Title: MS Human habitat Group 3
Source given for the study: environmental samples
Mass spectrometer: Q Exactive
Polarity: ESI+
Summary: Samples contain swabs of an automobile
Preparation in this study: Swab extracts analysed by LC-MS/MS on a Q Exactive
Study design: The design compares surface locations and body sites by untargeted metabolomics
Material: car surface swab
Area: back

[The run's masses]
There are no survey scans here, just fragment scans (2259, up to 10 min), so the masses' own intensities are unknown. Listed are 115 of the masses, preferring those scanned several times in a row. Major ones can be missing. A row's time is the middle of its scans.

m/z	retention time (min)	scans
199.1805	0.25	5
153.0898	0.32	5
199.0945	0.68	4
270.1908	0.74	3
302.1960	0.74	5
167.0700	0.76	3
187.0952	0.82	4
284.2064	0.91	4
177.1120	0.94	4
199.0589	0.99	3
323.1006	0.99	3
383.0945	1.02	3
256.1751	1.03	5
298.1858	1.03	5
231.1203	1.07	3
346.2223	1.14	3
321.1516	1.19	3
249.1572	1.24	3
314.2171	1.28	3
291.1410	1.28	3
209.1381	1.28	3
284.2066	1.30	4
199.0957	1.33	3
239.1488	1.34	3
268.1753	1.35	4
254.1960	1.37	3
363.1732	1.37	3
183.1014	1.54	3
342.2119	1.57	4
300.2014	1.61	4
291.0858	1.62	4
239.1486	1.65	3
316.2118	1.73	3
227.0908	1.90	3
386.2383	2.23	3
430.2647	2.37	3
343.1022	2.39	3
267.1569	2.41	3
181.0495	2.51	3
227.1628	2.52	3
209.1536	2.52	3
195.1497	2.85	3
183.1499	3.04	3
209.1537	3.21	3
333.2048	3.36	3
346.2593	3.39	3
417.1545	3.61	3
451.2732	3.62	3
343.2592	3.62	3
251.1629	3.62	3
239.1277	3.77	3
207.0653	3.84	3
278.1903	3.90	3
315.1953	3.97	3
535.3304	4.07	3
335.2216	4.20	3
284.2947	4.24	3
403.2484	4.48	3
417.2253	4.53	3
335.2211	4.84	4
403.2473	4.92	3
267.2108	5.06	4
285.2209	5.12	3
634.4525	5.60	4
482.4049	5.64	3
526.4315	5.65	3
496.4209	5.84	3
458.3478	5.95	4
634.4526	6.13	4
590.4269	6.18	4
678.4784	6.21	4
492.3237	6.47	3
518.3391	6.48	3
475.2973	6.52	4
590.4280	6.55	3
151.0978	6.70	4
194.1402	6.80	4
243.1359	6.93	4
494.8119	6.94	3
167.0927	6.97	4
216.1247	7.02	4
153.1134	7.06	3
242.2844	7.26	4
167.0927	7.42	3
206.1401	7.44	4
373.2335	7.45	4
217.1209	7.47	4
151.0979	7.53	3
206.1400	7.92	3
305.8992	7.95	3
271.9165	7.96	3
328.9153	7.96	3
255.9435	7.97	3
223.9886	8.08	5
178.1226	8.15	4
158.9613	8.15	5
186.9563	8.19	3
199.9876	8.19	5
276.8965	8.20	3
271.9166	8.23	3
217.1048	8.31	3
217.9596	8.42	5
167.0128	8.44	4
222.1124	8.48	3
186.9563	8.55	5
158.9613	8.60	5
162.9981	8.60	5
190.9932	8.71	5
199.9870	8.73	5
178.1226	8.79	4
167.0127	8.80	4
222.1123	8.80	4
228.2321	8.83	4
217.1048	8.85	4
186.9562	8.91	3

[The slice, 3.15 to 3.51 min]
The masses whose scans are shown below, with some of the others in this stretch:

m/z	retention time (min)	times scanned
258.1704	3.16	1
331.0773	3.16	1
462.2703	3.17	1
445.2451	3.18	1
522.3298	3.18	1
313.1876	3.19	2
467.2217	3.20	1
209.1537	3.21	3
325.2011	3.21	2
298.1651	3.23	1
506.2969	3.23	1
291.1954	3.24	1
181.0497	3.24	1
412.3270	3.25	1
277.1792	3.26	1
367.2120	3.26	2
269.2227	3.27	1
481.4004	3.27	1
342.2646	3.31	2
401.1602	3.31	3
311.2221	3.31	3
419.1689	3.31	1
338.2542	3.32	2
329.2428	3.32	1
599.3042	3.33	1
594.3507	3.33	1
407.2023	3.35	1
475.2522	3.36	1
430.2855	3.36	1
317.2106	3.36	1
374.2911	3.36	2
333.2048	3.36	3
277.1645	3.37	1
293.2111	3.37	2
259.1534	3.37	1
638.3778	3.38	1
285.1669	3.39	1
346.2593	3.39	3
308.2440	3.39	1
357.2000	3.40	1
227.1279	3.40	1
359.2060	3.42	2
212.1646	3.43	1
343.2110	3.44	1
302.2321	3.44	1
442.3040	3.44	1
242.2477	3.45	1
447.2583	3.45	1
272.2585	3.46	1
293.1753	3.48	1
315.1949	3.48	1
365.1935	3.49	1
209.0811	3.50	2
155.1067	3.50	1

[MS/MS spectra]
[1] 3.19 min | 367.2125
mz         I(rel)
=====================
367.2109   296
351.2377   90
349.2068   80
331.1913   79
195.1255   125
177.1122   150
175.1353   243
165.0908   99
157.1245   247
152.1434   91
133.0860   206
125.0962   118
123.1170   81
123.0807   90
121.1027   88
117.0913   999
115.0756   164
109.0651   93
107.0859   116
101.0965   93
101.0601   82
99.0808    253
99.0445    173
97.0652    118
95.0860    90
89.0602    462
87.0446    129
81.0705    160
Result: C20H31O6+; most likely C20H30O6 as [M+H]+. No structure assigned. A better scan would help confirm this.
Fragment ions: 367.2109 precursor | 331.1913 C20H27O4+ (loss of 2 H2O) | 177.1122 C8H17O4+ | 165.0908 C10H13O2+ | 125.0962 C8H13O+ | 123.1170 C9H15+ | 123.0807 C8H11O+ | 117.0913 C6H13O2+ | 115.0756 C6H11O2+ | 109.0651 C7H9O+ | 107.0859 C8H11+ | 101.0965 C6H13O+ | 101.0601 C5H9O2+ | 99.0808 C6H11O+ | 99.0445 C5H7O2+ | 97.0652 C6H9O+ | 95.0860 C7H11+ | 89.0602 C4H9O2+ | 87.0446 C4H7O2+ | 81.0705 C6H9+

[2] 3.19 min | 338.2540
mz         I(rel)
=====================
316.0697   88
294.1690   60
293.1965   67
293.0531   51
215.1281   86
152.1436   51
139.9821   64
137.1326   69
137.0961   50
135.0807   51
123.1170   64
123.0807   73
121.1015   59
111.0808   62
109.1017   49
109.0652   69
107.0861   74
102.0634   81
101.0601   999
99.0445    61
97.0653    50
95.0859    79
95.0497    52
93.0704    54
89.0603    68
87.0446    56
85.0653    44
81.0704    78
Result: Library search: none. Ranked ion formulas (unconfirmed): C16H36NO6+ 0.49. Low-mass fragments fit 137.1326 C10H17+, 135.0807 C9H11O+, 123.1170 C9H15+, 121.1015 C9H13+, 111.0808 C7H11O+, 109.0652 C7H9O+, 107.0861 C8H11+, 101.0601 C5H9O2+, 99.0445 C5H7O2+, 97.0653 C6H9O+, 95.0859 C7H11+, 95.0497 C6H7O+, 93.0704 C7H9+, 89.0603 C4H9O2+, 87.0446 C4H7O2+, 81.0704 C6H9+.

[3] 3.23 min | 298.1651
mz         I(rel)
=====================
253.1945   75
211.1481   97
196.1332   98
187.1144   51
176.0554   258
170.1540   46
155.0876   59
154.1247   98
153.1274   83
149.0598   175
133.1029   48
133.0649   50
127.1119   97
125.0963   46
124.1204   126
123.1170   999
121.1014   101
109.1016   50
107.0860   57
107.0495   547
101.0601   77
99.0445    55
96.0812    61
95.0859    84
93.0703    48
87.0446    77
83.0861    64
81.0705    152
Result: Best ion formula, uncertain: C15H24NO5+.
Fragment ions: 196.1332 C11H18NO2+ | 176.0554 C6H10NO5+ | 170.1540 C10H20NO+ | 153.1274 C10H17O+ | 149.0598 C9H9O2+ | 133.0649 C9H9O+ | 127.1119 C8H15O+ | 125.0963 C8H13O+ | 123.1170 C9H15+ | 121.1014 C9H13+ | 109.1016 C8H13+ | 107.0860 C8H11+ | 107.0495 C7H7O+ | 101.0601 C5H9O2+ | 99.0445 C5H7O2+ | 96.0812 C6H10N+ | 95.0859 C7H11+ | 93.0703 C7H9+ | 87.0446 C4H7O2+ | 83.0861 C6H11+ | 81.0705 C6H9+

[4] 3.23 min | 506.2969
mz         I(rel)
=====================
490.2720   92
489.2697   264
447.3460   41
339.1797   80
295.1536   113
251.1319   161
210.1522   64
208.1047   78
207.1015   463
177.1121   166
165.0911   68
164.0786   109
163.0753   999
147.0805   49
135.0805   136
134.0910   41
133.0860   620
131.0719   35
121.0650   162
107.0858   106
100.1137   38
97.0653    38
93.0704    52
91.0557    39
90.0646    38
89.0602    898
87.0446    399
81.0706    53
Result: [M+NH4]+ of C24H40O10; a weak lead is CC(=O)c1ccc(OCCOCCOCCOCCOCCOCCOCCOCCO)cc1 or something close to it.
Possible structures for C24H40O10 [M+NH4]+ (probability): CC(=O)c1ccc(OCCOCCOCCOCCOCCOCCOCCOCCO)cc1 (0.31) | not listed (0.69)
Fragment ions: 489.2697 C24H41O10+ (loss of NH3) | 251.1319 C17H17NO+• | 207.1015 C12H15O3+ | 177.1121 C8H17O4+ | 165.0911 C10H13O2+ | 163.0753 C10H11O2+ | 147.0805 C10H11O+ | 135.0805 C9H11O+ | 121.0650 C8H9O+ | 107.0858 C8H11+ | 93.0704 C7H9+ | 89.0602 C4H9O2+ | 87.0446 C4H7O2+ | 81.0706 C6H9+

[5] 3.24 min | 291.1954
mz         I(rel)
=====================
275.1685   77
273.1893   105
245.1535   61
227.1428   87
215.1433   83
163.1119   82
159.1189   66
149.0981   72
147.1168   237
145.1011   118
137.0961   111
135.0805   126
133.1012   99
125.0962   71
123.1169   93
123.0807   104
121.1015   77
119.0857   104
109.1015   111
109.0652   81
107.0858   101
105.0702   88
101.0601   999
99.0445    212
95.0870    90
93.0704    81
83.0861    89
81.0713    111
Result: C18H27O3+; most likely C18H26O3 as [M+H]+. No structure assigned.
Fragment ions: 245.1535 C16H21O2+ (loss of C2H6O) | 227.1428 C16H19O+ | 215.1433 C15H19O+ (loss of C3H8O2) | 163.1119 C11H15O+ | 147.1168 C11H15+ | 145.1011 C11H13+ | 137.0961 C9H13O+ | 135.0805 C9H11O+ | 125.0962 C8H13O+ | 123.1169 C9H15+ | 123.0807 C8H11O+ | 121.1015 C9H13+ | 119.0857 C9H11+ | 109.1015 C8H13+ | 109.0652 C7H9O+ | 107.0858 C8H11+ | 105.0702 C8H9+ | 101.0601 C5H9O2+ | 99.0445 C5H7O2+ | 93.0704 C7H9+ | 83.0861 C6H11+

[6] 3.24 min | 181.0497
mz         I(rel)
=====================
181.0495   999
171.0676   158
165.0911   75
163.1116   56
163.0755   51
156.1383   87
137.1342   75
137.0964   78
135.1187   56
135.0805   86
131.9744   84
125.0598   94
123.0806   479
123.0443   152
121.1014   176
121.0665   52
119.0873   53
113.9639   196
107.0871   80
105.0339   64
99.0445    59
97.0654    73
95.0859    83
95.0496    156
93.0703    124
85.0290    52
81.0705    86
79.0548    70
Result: The ion is C9H9O4+.

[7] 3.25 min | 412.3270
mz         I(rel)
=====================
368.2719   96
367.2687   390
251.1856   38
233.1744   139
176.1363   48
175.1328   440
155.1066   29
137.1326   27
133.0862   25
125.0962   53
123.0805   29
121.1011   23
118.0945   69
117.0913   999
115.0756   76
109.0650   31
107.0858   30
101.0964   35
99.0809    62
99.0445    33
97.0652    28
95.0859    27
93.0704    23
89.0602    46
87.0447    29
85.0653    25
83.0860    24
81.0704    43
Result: Best ion formula, uncertain: C20H46NO7+.
Possible structures for C20H42O7 [M+NH4]+ (probability): CCOCC(C)OCC(C)OCC(C)OCC(C)OCC(C)OCC(C)O (0.21) | CCOC(C)COC(C)COC(C)COC(C)COC(C)COC(C)CO (0.09) | not listed (0.70)
Fragment ions: 367.2687 C18H39O7+ (loss of C2H7N) | 175.1328 C9H19O3+ | 125.0962 C8H13O+ | 117.0913 C6H13O2+ | 115.0756 C6H11O2+ | 99.0809 C6H11O+ | 89.0602 C4H9O2+ | 81.0704 C6H9+

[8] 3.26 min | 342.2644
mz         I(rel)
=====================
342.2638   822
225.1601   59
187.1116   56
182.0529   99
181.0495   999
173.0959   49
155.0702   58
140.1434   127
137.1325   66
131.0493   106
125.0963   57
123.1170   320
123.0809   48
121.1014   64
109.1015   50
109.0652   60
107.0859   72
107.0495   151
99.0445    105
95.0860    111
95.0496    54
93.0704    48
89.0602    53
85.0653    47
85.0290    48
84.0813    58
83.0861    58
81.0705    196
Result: Best ion formula, uncertain: C19H36NO4+.
Fragment ions: 342.2638 precursor | 187.1116 C13H15O+ | 173.0959 C12H13O+ | 155.0702 C8H11O3+ | 140.1434 C9H18N+ | 137.1325 C10H17+ | 131.0493 C9H7O+ | 125.0963 C8H13O+ | 123.1170 C9H15+ | 123.0809 C8H11O+ | 121.1014 C9H13+ | 109.1015 C8H13+ | 109.0652 C7H9O+ | 107.0859 C8H11+ | 107.0495 C7H7O+ | 99.0445 C5H7O2+ | 95.0860 C7H11+ | 95.0496 C6H7O+ | 93.0704 C7H9+ | 85.0653 C5H9O+ | 85.0290 C4H5O2+ | 84.0813 C5H10N+ | 83.0861 C6H11+ | 81.0705 C6H9+

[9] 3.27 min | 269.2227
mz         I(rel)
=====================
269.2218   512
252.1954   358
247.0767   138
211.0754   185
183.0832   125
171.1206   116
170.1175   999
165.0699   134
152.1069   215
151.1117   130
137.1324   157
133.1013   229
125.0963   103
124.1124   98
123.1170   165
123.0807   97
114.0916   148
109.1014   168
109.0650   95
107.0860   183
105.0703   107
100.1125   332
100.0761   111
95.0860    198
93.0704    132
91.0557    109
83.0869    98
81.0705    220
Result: Best ion formula, uncertain: C15H29N2O2+.
Fragment ions: 269.2218 precursor | 252.1954 C15H26NO2+ (loss of NH3) | 170.1175 C9H16NO2+ (loss of C6H13N) | 152.1069 C9H14NO+ | 151.1117 C10H15O+ | 137.1324 C10H17+ | 125.0963 C8H13O+ | 124.1124 C8H14N+ | 123.1170 C9H15+ | 123.0807 C8H11O+ | 114.0916 C6H12NO+ | 109.1014 C8H13+ | 109.0650 C7H9O+ | 107.0860 C8H11+ | 105.0703 C8H9+ | 100.1125 C6H14N+ | 100.0761 C5H10NO+ | 95.0860 C7H11+ | 93.0704 C7H9+ | 81.0705 C6H9+

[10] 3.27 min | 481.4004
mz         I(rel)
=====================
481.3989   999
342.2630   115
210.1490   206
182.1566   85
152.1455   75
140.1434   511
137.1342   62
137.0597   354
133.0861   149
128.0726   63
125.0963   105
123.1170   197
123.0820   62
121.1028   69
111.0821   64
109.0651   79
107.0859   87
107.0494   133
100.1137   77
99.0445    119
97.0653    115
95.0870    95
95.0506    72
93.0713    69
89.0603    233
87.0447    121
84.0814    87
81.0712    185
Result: C28H53N2O4+; most likely C28H52N2O4 as [M+H]+. No structure assigned. Class: Fatty Acyls.
Possible structures for C28H52N2O4 [M+H]+ (probability): Bis(2,2,6,6-tetramethyl-4-piperidyl)sebacate, CC1(C)CC(OC(=O)CCCCCCCCC(=O)OC2CC(C)(C)NC(C)(C)C2)CC(C)(C)N1 (0.16) | CC1(C)CC(OC(=O)C(CCCCCCCC(=O)O)C2CC(C)(C)NC(C)(C)C2)CC(C)(C)N1 (0.04) | bis(2,2,4,6-tetramethylpiperidin-4-yl) decanedioate, CC1CC(C)(OC(=O)CCCCCCCCC(=O)OC2(C)CC(C)NC(C)(C)C2)CC(C)(C)N1 (0.03) | bis(2,2,6,6-tetramethylpiperidin-3-yl) decanedioate, CC1(C)CCC(OC(=O)CCCCCCCCC(=O)OC2CCC(C)(C)NC2(C)C)C(C)(C)N1 (0.03) | not listed (0.74)
Fragment ions: 481.3989 precursor | 342.2630 C19H36NO4+ | 210.1490 C12H20NO2+ | 140.1434 C9H18N+ | 137.0597 C8H9O2+ | 125.0963 C8H13O+ | 123.1170 C9H15+ | 109.0651 C7H9O+ | 107.0859 C8H11+ | 107.0494 C7H7O+ | 99.0445 C5H7O2+ | 97.0653 C6H9O+ | 87.0447 C4H7O2+ | 84.0814 C5H10N+

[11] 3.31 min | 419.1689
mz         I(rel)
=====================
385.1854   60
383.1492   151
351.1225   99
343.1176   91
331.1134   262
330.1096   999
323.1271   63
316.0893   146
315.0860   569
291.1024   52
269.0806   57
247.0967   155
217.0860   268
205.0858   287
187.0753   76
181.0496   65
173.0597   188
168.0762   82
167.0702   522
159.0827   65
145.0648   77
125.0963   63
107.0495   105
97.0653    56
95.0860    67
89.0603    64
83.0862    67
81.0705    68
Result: [M+H]+ of C22H26O8; probably syringaresinol, COc1cc(C2OCC3C(c4cc(OC)c(O)c(OC)c4)OCC23)cc(OC)c1O or a near isomer.
Possible structures for C22H26O8 [M+H]+ (probability): syringaresinol, COc1cc(C2OCC3C(c4cc(OC)c(O)c(OC)c4)OCC23)cc(OC)c1O (0.33) | not listed (0.67)
Fragment ions: 383.1492 C22H23O6+ (loss of 2 H2O) | 351.1225 C21H19O5+ | 343.1176 C19H19O6+ (loss of C3H8O2) | 330.1096 C18H18O6+• | 323.1271 C20H19O4+ | 315.0860 C17H15O6+ | 291.1024 C19H15O3+ | 269.0806 C16H13O4+ | 247.0967 C14H15O4+ | 217.0860 C13H13O3+ | 205.0858 C12H13O3+ | 187.0753 C12H11O2+ | 181.0496 C9H9O4+ | 173.0597 C11H9O2+ | 167.0702 C9H11O3+ | 145.0648 C10H9O+ | 125.0963 C8H13O+ | 107.0495 C7H7O+ | 97.0653 C6H9O+ | 95.0860 C7H11+ | 89.0603 C4H9O2+ | 83.0862 C6H11+ | 81.0705 C6H9+

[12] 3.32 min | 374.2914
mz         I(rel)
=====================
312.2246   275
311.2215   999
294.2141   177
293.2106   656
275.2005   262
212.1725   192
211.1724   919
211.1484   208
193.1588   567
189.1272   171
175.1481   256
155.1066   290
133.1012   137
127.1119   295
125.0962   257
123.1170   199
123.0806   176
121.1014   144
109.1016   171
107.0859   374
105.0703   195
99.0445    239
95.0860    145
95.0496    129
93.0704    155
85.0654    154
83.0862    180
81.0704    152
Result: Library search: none. No confident formula. Low-mass fragments fit 123.1170 C9H15+, 121.1014 C9H13+, 109.1016 C8H13+, 107.0859 C8H11+, 105.0703 C8H9+, 99.0445 C5H7O2+, 95.0860 C7H11+, 95.0496 C6H7O+, 93.0704 C7H9+, 85.0654 C5H9O+, 83.0862 C6H11+, 81.0704 C6H9+.

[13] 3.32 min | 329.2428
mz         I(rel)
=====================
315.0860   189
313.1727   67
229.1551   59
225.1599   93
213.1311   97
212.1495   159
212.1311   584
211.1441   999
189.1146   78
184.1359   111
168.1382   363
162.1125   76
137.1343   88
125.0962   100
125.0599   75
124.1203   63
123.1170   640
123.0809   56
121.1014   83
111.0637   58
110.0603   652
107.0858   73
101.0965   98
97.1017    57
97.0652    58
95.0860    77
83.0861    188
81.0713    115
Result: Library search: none. Ranked ion formulas (unconfirmed): C17H33N2O4+ 0.30. Low-mass fragments fit 123.1170 C9H15+, 123.0809 C8H11O+, 121.1014 C9H13+, 110.0603 C6H8NO+, 107.0858 C8H11+, 101.0965 C6H13O+, 97.1017 C7H13+, 97.0652 C6H9O+, 95.0860 C7H11+, 83.0861 C6H11+.

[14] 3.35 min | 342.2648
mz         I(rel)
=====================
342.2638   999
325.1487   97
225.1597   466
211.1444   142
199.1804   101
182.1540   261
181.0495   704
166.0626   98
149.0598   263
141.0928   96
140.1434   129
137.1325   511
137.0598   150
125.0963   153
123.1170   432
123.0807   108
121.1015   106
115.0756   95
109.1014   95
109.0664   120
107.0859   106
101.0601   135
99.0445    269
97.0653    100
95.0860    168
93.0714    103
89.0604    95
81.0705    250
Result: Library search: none. No confident formula. Low-mass fragments fit 140.1434 C9H18N+, 137.1325 C10H17+, 123.1170 C9H15+, 121.1015 C9H13+, 109.1014 C8H13+, 107.0859 C8H11+, 101.0601 C5H9O2+, 99.0445 C5H7O2+, 97.0653 C6H9O+, 95.0860 C7H11+, 89.0604 C4H9O2+, 81.0705 C6H9+.

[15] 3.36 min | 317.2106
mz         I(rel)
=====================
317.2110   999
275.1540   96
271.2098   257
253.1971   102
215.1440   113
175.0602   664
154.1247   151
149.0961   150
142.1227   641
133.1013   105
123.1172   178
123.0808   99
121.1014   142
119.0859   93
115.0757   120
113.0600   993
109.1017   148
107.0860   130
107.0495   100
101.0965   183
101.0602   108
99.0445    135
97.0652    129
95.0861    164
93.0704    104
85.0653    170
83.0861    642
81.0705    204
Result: C20H29O3+; most likely C20H28O3 as [M+H]+. No structure assigned.
Possible structures for C20H28O3 [M+H]+ (probability): Hardwickic acid, CC1CCC2(C)C(C(=O)O)=CCCC2C1(C)CCc1ccoc1 (0.04) | C=C1CCC2C(C)(C(=O)O)CCCC2(C)C1CCc1ccoc1 (0.04) | 5,6-epoxyretinoate, CC(C=CC12OC1(C)CCCC2(C)C)=CC=CC(C)=CC(=O)O (0.03) | not listed (0.89)
Fragment ions: 317.2110 precursor | 215.1440 C15H19O+ | 149.0961 C10H13O+ | 123.1172 C9H15+ | 123.0808 C8H11O+ | 121.1014 C9H13+ | 119.0859 C9H11+ | 115.0757 C6H11O2+ | 113.0600 C6H9O2+ | 109.1017 C8H13+ | 107.0860 C8H11+ | 107.0495 C7H7O+ | 101.0965 C6H13O+ | 101.0602 C5H9O2+ | 99.0445 C5H7O2+ | 97.0652 C6H9O+ | 95.0861 C7H11+ | 93.0704 C7H9+ | 85.0653 C5H9O+ | 83.0861 C6H11+ | 81.0705 C6H9+

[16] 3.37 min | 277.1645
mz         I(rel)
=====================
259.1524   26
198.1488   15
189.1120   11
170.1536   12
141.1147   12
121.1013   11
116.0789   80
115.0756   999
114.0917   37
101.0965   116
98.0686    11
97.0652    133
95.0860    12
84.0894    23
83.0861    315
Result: C13H25O6+; most likely C13H24O6 as [M+H]+. No structure assigned.
Fragment ions: 115.0756 C6H11O2+ | 101.0965 C6H13O+ | 97.0652 C6H9O+ | 83.0861 C6H11+

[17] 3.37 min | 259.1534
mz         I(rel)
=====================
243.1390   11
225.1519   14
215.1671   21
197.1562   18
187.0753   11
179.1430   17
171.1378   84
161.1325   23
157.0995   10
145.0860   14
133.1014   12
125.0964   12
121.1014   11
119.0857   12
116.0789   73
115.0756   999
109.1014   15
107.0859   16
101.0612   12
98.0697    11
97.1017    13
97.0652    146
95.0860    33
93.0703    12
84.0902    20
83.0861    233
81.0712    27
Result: Appears at about the same time as scan 16, and the two masses fit one molecule, C13H24O6, as [M+H]+ there and [M+H-H2O]+ here. So this ion is probably C13H23O5+.
Fragment ions: 171.1378 C10H19O2+ (loss of C3H4O3) | 115.0756 C6H11O2+ | 97.0652 C6H9O+ | 83.0861 C6H11+

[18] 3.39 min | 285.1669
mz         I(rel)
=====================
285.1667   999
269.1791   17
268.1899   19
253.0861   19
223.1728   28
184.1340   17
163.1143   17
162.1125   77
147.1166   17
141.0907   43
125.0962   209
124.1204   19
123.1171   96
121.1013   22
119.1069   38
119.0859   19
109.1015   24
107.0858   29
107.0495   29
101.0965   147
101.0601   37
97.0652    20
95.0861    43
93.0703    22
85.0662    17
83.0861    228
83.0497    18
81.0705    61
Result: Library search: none. No confident formula. Low-mass fragments fit 147.1166 C11H15+, 123.1171 C9H15+, 121.1013 C9H13+, 119.1069 C6H15O2+, 119.0859 C9H11+, 109.1015 C8H13+, 107.0858 C8H11+, 101.0965 C6H13O+, 101.0601 C5H9O2+, 95.0861 C7H11+, 93.0703 C7H9+, 83.0861 C6H11+, 83.0497 C5H7O+, 81.0705 C6H9+.

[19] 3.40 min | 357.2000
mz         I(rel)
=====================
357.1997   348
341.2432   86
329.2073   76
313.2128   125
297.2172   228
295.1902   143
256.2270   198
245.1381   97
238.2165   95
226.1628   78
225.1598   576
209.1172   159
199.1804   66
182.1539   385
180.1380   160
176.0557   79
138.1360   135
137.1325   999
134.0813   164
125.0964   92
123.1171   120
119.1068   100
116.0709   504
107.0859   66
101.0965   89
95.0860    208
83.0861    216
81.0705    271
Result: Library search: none. Ranked ion formulas (unconfirmed): C17H29N2O6+ 0.09. Low-mass fragments fit 137.1325 C10H17+, 134.0813 C5H12NO3+, 125.0964 C8H13O+, 123.1171 C9H15+, 119.1068 C6H15O2+, 116.0709 C5H10NO2+, 107.0859 C8H11+, 101.0965 C6H13O+, 95.0860 C7H11+, 83.0861 C6H11+, 81.0705 C6H9+.

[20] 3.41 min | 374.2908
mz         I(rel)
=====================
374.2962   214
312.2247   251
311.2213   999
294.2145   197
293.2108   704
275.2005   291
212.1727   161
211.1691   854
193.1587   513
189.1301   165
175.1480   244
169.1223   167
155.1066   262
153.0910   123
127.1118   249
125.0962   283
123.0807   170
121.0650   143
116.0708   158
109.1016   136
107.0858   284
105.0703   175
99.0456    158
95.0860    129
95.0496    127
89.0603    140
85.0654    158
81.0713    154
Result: Best ion formula, uncertain: C20H40NO5+. A better scan would help confirm this.
Fragment ions: 311.2213 C18H31O4+ | 293.2108 C18H29O3+ | 275.2005 C18H27O2+ | 211.1691 C13H23O2+ | 193.1587 C13H21O+ | 175.1480 C13H19+ | 169.1223 C10H17O2+ | 155.1066 C9H15O2+ | 153.0910 C9H13O2+ | 127.1118 C8H15O+ | 125.0962 C8H13O+ | 123.0807 C8H11O+ | 121.0650 C8H9O+ | 116.0708 C5H10NO2+ | 109.1016 C8H13+ | 107.0858 C8H11+ | 105.0703 C8H9+ | 95.0860 C7H11+ | 95.0496 C6H7O+ | 85.0654 C5H9O+

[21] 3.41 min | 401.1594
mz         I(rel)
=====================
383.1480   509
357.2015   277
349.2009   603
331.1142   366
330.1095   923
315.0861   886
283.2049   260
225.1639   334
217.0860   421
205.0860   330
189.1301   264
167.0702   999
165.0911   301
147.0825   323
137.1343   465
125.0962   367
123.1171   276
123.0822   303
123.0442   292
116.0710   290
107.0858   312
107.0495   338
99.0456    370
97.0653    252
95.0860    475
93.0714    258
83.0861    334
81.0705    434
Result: Appears at about the same time as scan 11, and together they fit one molecule, C22H26O8, as [M+H]+ there and [M+H-H2O]+ here. So this ion is probably C22H25O7+.
Fragment ions: 383.1480 C22H23O6+ (loss of H2O) | 330.1095 C18H18O6+• | 315.0861 C17H15O6+ (loss of C5H10O) | 225.1639 C17H21+ | 217.0860 C13H13O3+ | 205.0860 C12H13O3+ | 167.0702 C9H11O3+ | 165.0911 C10H13O2+ | 125.0962 C8H13O+ | 123.1171 C9H15+ | 123.0442 C7H7O2+ | 107.0858 C8H11+ | 107.0495 C7H7O+ | 97.0653 C6H9O+ | 95.0860 C7H11+ | 83.0861 C6H11+ | 81.0705 C6H9+

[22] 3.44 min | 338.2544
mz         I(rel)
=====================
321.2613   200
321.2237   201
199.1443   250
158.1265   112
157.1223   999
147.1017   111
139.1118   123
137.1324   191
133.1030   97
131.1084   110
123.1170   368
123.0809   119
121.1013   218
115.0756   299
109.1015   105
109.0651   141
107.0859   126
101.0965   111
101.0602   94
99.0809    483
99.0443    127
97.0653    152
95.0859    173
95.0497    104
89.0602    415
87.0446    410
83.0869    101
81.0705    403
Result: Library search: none. Ranked ion formulas (unconfirmed): C16H36NO6+ 0.27. Low-mass fragments fit 137.1324 C10H17+, 123.1170 C9H15+, 123.0809 C8H11O+, 121.1013 C9H13+, 109.1015 C8H13+, 109.0651 C7H9O+, 107.0859 C8H11+, 101.0965 C6H13O+, 101.0602 C5H9O2+, 99.0809 C6H11O+, 99.0443 C5H7O2+, 97.0653 C6H9O+, 95.0859 C7H11+, 95.0497 C6H7O+, 89.0602 C4H9O2+, 87.0446 C4H7O2+, 81.0705 C6H9+. Commonly read as 89.0602 (polyethylene glycol unit), though other structures fit.

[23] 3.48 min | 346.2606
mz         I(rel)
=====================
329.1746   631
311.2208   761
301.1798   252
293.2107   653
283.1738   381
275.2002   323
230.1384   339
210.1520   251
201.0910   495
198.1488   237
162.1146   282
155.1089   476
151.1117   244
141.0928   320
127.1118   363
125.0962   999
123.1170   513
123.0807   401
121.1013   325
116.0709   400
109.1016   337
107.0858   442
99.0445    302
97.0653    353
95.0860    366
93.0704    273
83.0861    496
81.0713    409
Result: Best ion formula, uncertain: C18H36NO5+. A better scan would help confirm this.
Fragment ions: 311.2208 C18H31O4+ (loss of H2O + NH3) | 293.2107 C18H29O3+ (loss of 2 H2O + NH3) | 275.2002 C18H27O2+ | 230.1384 C11H20NO4+ | 198.1488 C11H20NO2+ | 151.1117 C10H15O+ | 127.1118 C8H15O+ | 125.0962 C8H13O+ | 123.1170 C9H15+ | 123.0807 C8H11O+ | 121.1013 C9H13+ | 109.1016 C8H13+ | 107.0858 C8H11+ | 99.0445 C5H7O2+ | 97.0653 C6H9O+ | 95.0860 C7H11+ | 93.0704 C7H9+ | 83.0861 C6H11+

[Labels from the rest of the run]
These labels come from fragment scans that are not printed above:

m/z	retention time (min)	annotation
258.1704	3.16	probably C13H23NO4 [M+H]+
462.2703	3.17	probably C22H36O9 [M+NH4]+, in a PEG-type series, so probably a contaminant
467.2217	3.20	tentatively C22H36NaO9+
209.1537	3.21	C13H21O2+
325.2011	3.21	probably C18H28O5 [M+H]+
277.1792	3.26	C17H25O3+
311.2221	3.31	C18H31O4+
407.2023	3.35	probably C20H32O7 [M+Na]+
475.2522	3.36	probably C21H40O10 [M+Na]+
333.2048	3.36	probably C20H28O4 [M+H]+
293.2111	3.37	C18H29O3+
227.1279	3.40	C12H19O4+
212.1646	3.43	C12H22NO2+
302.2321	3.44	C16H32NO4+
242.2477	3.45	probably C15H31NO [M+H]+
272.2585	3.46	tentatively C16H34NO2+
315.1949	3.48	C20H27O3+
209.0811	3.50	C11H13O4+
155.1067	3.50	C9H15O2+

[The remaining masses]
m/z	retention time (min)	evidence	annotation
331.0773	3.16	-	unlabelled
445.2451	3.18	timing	probably [M+H]+ of the molecule that gives 462.2703 (C22H36O9), in a PEG-type series, so probably a contaminant
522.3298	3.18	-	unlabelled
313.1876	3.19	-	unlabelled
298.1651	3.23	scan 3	tentatively C15H24NO5+
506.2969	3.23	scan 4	tentatively CC(=O)c1ccc(OCCOCCOCCOCCOCCOCCOCCOCCO)cc1 or an isomer, C24H40O10 [M+NH4]+, usually a lab contaminant
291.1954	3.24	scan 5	probably C18H26O3 [M+H]+
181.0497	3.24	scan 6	probably C9H9O4+
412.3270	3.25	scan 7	tentatively C20H46NO7+
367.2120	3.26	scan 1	probably C20H30O6 [M+H]+
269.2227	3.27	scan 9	tentatively C15H29N2O2+
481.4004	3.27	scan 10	probably C28H52N2O4 [M+H]+
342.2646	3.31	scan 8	tentatively C19H36NO4+
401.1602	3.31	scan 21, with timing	probably [M+H-H2O]+ of the molecule that gives 419.1689 (likely syringaresinol or an isomer)
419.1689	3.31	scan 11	likely syringaresinol or an isomer, C22H26O8 [M+H]+
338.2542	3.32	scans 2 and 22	unlabelled
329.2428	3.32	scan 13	unlabelled
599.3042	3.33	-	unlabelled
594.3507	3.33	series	probably an ethoxylated polymer, in a series with steps of C2H4O
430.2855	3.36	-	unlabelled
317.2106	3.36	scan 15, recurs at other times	probably C20H28O3 [M+H]+ (perhaps background, or a peak's tail)
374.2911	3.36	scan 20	tentatively C20H40NO5+
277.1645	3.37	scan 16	probably C13H24O6 [M+H]+
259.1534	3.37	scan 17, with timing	probably [M+H-H2O]+ of the molecule that gives 277.1645 (C13H24O6)
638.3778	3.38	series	probably an ethoxylated polymer, in a series with steps of C2H4O
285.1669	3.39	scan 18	unlabelled
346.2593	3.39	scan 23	tentatively C18H36NO5+
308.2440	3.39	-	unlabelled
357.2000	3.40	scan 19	unlabelled
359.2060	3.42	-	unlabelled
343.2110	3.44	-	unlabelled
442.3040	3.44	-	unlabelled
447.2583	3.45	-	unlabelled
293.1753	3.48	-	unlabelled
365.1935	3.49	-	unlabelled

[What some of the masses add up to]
- At 3.17 min, 2 masses probably come from one molecule, C22H36O9, in a PEG-type series, so probably a contaminant: 462.2703 [M+NH4]+ and 445.2451 [M+H]+.
- At 3.31 min, 2 masses probably come from one molecule, likely syringaresinol or an isomer (C22H26O8): 419.1689 [M+H]+ and 401.1602 [M+H-H2O]+.
- At 3.37 min, 2 masses probably come from one molecule, C13H24O6: 277.1645 [M+H]+ and 259.1534 [M+H-H2O]+.